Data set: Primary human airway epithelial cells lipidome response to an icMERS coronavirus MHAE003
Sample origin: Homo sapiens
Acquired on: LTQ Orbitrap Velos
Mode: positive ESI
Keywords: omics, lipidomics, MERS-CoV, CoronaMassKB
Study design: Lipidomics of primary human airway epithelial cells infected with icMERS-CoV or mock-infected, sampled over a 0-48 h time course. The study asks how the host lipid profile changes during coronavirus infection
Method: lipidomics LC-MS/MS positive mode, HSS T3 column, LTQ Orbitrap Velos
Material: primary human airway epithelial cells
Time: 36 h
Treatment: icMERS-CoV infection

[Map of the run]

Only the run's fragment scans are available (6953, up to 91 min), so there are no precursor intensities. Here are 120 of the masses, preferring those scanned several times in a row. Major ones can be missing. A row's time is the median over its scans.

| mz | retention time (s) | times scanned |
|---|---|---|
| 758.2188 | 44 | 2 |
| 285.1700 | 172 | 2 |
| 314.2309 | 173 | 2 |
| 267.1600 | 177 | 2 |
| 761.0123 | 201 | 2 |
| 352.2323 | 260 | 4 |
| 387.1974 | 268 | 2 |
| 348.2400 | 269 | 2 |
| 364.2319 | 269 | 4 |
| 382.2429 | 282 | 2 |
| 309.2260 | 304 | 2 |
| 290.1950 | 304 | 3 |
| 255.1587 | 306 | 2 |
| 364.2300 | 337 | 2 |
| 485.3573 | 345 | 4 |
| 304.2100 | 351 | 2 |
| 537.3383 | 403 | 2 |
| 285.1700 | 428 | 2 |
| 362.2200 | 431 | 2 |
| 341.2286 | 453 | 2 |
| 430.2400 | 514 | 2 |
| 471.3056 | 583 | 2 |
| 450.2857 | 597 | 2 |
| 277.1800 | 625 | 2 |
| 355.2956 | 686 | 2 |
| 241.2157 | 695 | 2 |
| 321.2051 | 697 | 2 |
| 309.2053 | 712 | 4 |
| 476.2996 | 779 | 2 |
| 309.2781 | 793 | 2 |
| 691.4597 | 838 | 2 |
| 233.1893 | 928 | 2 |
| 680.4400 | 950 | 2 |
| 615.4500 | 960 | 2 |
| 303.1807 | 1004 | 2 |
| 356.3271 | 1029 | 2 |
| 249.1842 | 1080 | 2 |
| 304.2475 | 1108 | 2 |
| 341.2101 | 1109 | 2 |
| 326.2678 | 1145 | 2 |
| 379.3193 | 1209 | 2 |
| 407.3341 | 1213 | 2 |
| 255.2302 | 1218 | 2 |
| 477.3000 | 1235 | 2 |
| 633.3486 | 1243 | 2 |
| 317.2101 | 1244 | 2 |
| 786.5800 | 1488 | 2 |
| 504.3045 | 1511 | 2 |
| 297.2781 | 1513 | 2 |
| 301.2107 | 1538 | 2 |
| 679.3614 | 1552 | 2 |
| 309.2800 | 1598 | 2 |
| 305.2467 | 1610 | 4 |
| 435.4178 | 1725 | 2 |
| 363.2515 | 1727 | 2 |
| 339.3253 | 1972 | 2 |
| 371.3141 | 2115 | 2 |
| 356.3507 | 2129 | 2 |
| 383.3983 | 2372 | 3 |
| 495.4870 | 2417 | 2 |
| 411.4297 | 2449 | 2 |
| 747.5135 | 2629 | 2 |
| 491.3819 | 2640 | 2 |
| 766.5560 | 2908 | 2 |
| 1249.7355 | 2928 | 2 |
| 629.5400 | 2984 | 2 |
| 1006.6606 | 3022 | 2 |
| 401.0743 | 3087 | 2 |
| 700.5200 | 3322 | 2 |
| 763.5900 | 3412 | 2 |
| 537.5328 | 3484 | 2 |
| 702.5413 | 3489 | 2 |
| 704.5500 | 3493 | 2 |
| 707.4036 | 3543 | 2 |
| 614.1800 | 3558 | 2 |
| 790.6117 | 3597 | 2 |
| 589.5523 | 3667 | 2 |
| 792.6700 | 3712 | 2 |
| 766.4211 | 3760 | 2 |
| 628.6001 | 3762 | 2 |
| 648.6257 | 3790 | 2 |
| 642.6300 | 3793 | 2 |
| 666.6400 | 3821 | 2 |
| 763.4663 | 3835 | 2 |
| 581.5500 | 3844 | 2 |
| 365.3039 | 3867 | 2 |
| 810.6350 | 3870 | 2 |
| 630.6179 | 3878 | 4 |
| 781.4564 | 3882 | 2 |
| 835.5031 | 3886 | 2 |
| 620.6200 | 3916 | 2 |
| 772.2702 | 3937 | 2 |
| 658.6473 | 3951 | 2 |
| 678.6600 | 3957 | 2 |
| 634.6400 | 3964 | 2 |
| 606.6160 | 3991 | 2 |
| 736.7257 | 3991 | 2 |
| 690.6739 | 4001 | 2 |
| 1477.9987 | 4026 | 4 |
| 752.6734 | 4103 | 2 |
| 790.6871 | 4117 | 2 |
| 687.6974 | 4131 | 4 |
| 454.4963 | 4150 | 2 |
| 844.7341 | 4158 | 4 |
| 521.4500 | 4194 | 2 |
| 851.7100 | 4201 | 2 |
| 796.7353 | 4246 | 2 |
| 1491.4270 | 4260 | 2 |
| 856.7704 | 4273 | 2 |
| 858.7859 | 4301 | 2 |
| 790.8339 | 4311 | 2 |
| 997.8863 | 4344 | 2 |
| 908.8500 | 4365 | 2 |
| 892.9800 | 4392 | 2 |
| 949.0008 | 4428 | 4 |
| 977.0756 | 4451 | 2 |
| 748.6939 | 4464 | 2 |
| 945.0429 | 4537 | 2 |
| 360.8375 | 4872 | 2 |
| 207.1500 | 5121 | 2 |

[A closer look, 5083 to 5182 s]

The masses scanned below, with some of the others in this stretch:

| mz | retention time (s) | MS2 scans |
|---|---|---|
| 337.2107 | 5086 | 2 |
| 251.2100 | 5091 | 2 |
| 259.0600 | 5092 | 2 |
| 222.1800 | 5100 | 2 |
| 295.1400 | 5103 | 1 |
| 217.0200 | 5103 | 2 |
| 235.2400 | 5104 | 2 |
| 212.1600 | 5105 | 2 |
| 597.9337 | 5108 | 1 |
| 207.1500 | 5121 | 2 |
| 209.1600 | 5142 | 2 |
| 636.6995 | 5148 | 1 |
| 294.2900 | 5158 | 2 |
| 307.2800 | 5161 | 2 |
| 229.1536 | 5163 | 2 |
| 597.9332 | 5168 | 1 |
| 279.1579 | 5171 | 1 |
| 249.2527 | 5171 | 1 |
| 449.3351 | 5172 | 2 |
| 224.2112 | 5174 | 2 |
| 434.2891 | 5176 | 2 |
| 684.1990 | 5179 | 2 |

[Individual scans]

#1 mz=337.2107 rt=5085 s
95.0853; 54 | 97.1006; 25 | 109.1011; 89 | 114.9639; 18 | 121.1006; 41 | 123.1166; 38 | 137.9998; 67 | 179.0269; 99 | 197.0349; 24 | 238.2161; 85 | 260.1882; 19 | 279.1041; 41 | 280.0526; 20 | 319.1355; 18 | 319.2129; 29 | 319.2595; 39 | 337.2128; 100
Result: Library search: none. No formula scored well. Fragments with one fitting formula: 123.1166 C9H15+, 121.1006 C9H13+, 109.1011 C8H13+, 97.1006 C7H13+, 95.0853 C7H11+.

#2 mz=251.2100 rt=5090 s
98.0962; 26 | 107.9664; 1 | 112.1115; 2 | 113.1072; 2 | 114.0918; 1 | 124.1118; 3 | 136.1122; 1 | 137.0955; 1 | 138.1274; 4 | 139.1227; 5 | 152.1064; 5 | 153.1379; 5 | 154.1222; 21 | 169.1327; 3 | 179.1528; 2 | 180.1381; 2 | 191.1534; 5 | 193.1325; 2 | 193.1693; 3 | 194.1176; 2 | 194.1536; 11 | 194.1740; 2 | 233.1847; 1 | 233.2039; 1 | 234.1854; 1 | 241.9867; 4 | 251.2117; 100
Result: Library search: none. Tentative formulas, best first: C15H27N2O+ 0.73. The first would be C15H26N2O as [M+H]+. If C15H27N2O+: fragments: 234.1854 C15H24NO+, 194.1536 C12H20NO+, 193.1693 C12H21N2+, 193.1325 C11H17N2O+, 191.1534 C12H19N2+, 180.1381 C11H18NO+, 169.1327 C9H17N2O+, 154.1222 C9H16NO+, 153.1379 C9H17N2+, 152.1064 C9H14NO+, 139.1227 C8H15N2+, 138.1274 C9H16N+, 137.0955 C9H13O+, 136.1122 C9H14N+, 124.1118 C8H14N+, 114.0918 C6H12NO+, 113.1072 C6H13N2+, 112.1115 C7H14N+, 98.0962 C6H12N+.

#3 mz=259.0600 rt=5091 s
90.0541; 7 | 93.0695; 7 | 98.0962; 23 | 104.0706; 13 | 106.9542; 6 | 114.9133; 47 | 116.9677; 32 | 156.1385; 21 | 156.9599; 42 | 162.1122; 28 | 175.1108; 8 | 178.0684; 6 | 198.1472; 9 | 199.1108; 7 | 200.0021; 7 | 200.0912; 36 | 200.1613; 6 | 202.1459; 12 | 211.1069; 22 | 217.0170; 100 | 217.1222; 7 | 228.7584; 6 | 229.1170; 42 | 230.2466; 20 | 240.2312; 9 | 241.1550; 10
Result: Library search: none. No formula scored well. Fragments with one fitting formula: 104.0706 C4H10NO2+, 98.0962 C6H12N+, 90.0541 C3H8NO2+.

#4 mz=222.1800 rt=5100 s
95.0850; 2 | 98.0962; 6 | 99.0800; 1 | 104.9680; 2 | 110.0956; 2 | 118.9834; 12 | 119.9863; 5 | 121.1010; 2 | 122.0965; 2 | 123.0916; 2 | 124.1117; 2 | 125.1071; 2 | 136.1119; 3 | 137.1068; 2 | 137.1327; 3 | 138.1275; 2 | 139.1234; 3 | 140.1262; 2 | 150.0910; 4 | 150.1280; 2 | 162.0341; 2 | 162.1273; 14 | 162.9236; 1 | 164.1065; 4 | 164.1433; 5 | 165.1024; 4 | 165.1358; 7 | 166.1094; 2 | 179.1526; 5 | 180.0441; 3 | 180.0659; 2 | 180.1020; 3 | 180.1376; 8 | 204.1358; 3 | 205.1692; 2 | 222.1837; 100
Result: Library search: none. No formula scored well.

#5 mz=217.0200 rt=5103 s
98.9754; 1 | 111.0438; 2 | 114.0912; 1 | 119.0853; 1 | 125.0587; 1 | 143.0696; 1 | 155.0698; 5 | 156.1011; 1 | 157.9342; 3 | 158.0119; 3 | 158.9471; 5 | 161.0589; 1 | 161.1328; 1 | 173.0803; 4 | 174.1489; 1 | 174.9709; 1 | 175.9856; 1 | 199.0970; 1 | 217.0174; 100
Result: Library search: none. No formula scored well.

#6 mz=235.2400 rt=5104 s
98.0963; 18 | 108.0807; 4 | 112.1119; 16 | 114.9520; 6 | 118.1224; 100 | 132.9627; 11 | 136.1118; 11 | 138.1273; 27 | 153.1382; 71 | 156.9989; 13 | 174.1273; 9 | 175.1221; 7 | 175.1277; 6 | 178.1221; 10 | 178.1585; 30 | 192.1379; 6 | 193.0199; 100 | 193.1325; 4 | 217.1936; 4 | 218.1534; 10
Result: The ion at 118.1224 would be the monomer if this is a proton-bound dimer. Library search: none. No formula scored well.

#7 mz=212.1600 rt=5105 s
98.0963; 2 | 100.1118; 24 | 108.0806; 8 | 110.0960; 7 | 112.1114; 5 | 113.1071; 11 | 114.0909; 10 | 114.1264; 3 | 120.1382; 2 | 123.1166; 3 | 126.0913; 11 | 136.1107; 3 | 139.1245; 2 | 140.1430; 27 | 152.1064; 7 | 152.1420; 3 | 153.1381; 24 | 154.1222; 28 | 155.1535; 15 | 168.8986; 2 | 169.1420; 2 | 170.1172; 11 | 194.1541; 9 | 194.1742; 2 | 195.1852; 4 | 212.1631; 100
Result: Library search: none. No formula scored well. Fragments with one fitting formula: 100.1118 C6H14N+.

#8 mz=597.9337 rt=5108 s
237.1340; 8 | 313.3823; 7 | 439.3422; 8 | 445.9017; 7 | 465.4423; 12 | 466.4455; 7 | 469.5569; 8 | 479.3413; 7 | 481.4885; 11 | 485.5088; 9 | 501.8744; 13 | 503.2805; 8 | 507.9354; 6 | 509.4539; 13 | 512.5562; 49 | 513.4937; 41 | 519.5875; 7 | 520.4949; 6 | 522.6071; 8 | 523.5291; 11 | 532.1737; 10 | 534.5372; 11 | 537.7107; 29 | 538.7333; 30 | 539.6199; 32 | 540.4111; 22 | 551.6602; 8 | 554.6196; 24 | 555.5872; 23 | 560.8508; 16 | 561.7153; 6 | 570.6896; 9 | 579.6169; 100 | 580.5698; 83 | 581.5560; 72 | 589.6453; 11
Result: Reads as inorganic or metal-containing ion. Estimated probability 0.65.

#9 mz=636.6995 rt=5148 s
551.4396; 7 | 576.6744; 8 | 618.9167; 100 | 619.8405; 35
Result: Ion formula probably C43H90NO+.

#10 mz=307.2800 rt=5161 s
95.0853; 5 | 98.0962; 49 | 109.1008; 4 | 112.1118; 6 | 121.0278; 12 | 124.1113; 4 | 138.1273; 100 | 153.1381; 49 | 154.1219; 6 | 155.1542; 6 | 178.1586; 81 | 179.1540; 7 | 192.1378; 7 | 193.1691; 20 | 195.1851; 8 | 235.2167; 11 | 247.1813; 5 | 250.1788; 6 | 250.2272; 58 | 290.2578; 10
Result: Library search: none. No formula scored well. Fragments with one fitting formula: 98.0962 C6H12N+.

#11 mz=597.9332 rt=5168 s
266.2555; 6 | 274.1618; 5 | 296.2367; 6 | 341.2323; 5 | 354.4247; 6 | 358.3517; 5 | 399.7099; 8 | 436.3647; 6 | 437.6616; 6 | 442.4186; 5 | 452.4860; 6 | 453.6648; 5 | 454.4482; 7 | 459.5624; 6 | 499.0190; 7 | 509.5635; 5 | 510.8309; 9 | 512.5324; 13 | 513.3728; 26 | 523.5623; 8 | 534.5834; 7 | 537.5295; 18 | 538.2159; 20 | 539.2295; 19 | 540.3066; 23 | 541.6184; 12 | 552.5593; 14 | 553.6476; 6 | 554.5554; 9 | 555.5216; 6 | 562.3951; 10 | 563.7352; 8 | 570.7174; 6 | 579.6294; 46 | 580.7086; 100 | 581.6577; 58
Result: Reads as inorganic or metal-containing ion. Estimated probability 0.65.

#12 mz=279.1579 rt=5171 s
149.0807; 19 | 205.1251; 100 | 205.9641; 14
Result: Ion formula probably C16H23O4+. Some main peaks are unassigned, so the spectrum may be mixed.

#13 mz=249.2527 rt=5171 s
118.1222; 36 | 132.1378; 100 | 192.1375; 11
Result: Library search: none. No formula scored well. Fragments with one fitting formula: 132.1378 C7H18NO+, 118.1222 C6H16NO+.

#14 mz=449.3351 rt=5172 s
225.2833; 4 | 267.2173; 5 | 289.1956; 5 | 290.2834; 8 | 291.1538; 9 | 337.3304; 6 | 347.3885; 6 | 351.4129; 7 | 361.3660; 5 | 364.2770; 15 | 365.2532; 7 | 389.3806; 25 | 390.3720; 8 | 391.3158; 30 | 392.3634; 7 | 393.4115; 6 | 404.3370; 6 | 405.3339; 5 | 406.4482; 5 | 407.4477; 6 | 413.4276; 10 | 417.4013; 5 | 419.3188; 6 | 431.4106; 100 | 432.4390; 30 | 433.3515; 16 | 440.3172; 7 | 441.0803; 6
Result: Ion formula probably C26H45N2O4+. This scan alone may not settle the call. Some main peaks are unassigned, so the spectrum may be mixed.

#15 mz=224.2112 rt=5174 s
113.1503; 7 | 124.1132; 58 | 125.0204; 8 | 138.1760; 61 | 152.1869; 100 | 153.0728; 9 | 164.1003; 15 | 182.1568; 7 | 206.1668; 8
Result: Ion formula C13H26N3+; adduct and structure open. This scan alone may not settle the call. Some main peaks are unassigned, so the spectrum may be mixed.

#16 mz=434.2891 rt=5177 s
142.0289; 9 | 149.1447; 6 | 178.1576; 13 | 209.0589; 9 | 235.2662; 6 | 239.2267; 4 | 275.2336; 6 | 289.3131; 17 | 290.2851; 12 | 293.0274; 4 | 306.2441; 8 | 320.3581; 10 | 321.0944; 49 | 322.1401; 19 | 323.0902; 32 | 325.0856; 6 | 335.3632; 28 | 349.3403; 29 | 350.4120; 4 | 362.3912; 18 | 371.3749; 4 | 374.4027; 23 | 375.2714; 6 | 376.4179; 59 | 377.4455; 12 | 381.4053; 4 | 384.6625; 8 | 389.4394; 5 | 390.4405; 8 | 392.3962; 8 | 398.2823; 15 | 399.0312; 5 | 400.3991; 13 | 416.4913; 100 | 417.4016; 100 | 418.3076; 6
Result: Ion formula probably C25H40NO5+. This scan alone may not settle the call. Some main peaks are unassigned, so the spectrum may be mixed.

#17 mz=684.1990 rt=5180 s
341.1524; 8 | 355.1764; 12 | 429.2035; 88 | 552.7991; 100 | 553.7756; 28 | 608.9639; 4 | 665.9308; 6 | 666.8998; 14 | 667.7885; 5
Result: Reads as siloxane background ion. This scan alone may not settle the call. Estimated probability 0.93.

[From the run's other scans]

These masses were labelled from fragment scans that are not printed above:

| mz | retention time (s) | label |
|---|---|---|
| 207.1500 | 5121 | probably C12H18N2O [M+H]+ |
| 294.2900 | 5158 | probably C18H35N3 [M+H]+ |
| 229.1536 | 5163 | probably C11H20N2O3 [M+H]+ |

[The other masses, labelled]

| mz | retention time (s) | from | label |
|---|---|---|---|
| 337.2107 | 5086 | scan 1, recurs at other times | not assigned (perhaps background, or a peak's tail) |
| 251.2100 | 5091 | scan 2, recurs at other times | not assigned (perhaps background, or a peak's tail) |
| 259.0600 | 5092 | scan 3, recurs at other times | not assigned (perhaps background, or a peak's tail) |
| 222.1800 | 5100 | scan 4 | not assigned |
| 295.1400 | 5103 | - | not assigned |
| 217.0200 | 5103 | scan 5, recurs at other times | not assigned (perhaps background, or a peak's tail) |
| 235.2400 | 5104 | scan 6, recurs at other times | not assigned (perhaps background, or a peak's tail) |
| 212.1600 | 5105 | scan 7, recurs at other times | not assigned (perhaps background, or a peak's tail) |
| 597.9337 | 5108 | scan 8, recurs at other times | probably an inorganic or metal-containing ion (perhaps background, or a peak's tail) |
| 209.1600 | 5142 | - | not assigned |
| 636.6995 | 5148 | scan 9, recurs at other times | tentatively C43H90NO+ (perhaps background, or a peak's tail) |
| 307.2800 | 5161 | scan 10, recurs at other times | not assigned (perhaps background, or a peak's tail) |
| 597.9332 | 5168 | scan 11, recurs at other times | probably an inorganic or metal-containing ion (perhaps background, or a peak's tail) |
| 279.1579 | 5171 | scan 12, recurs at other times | tentatively C16H23O4+ (the spectrum may be mixed) (perhaps background, or a peak's tail) |
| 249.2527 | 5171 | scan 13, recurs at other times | not assigned (perhaps background, or a peak's tail) |
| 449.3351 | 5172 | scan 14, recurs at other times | tentatively C26H45N2O4+ (the spectrum may be mixed) (perhaps background, or a peak's tail) |
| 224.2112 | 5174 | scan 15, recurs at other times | probably C13H26N3+ (the spectrum may be mixed) (perhaps background, or a peak's tail) |
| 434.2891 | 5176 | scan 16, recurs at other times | tentatively C25H40NO5+ (the spectrum may be mixed) (perhaps background, or a peak's tail) |
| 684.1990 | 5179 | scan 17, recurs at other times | probably a siloxane background ion (perhaps background, or a peak's tail) |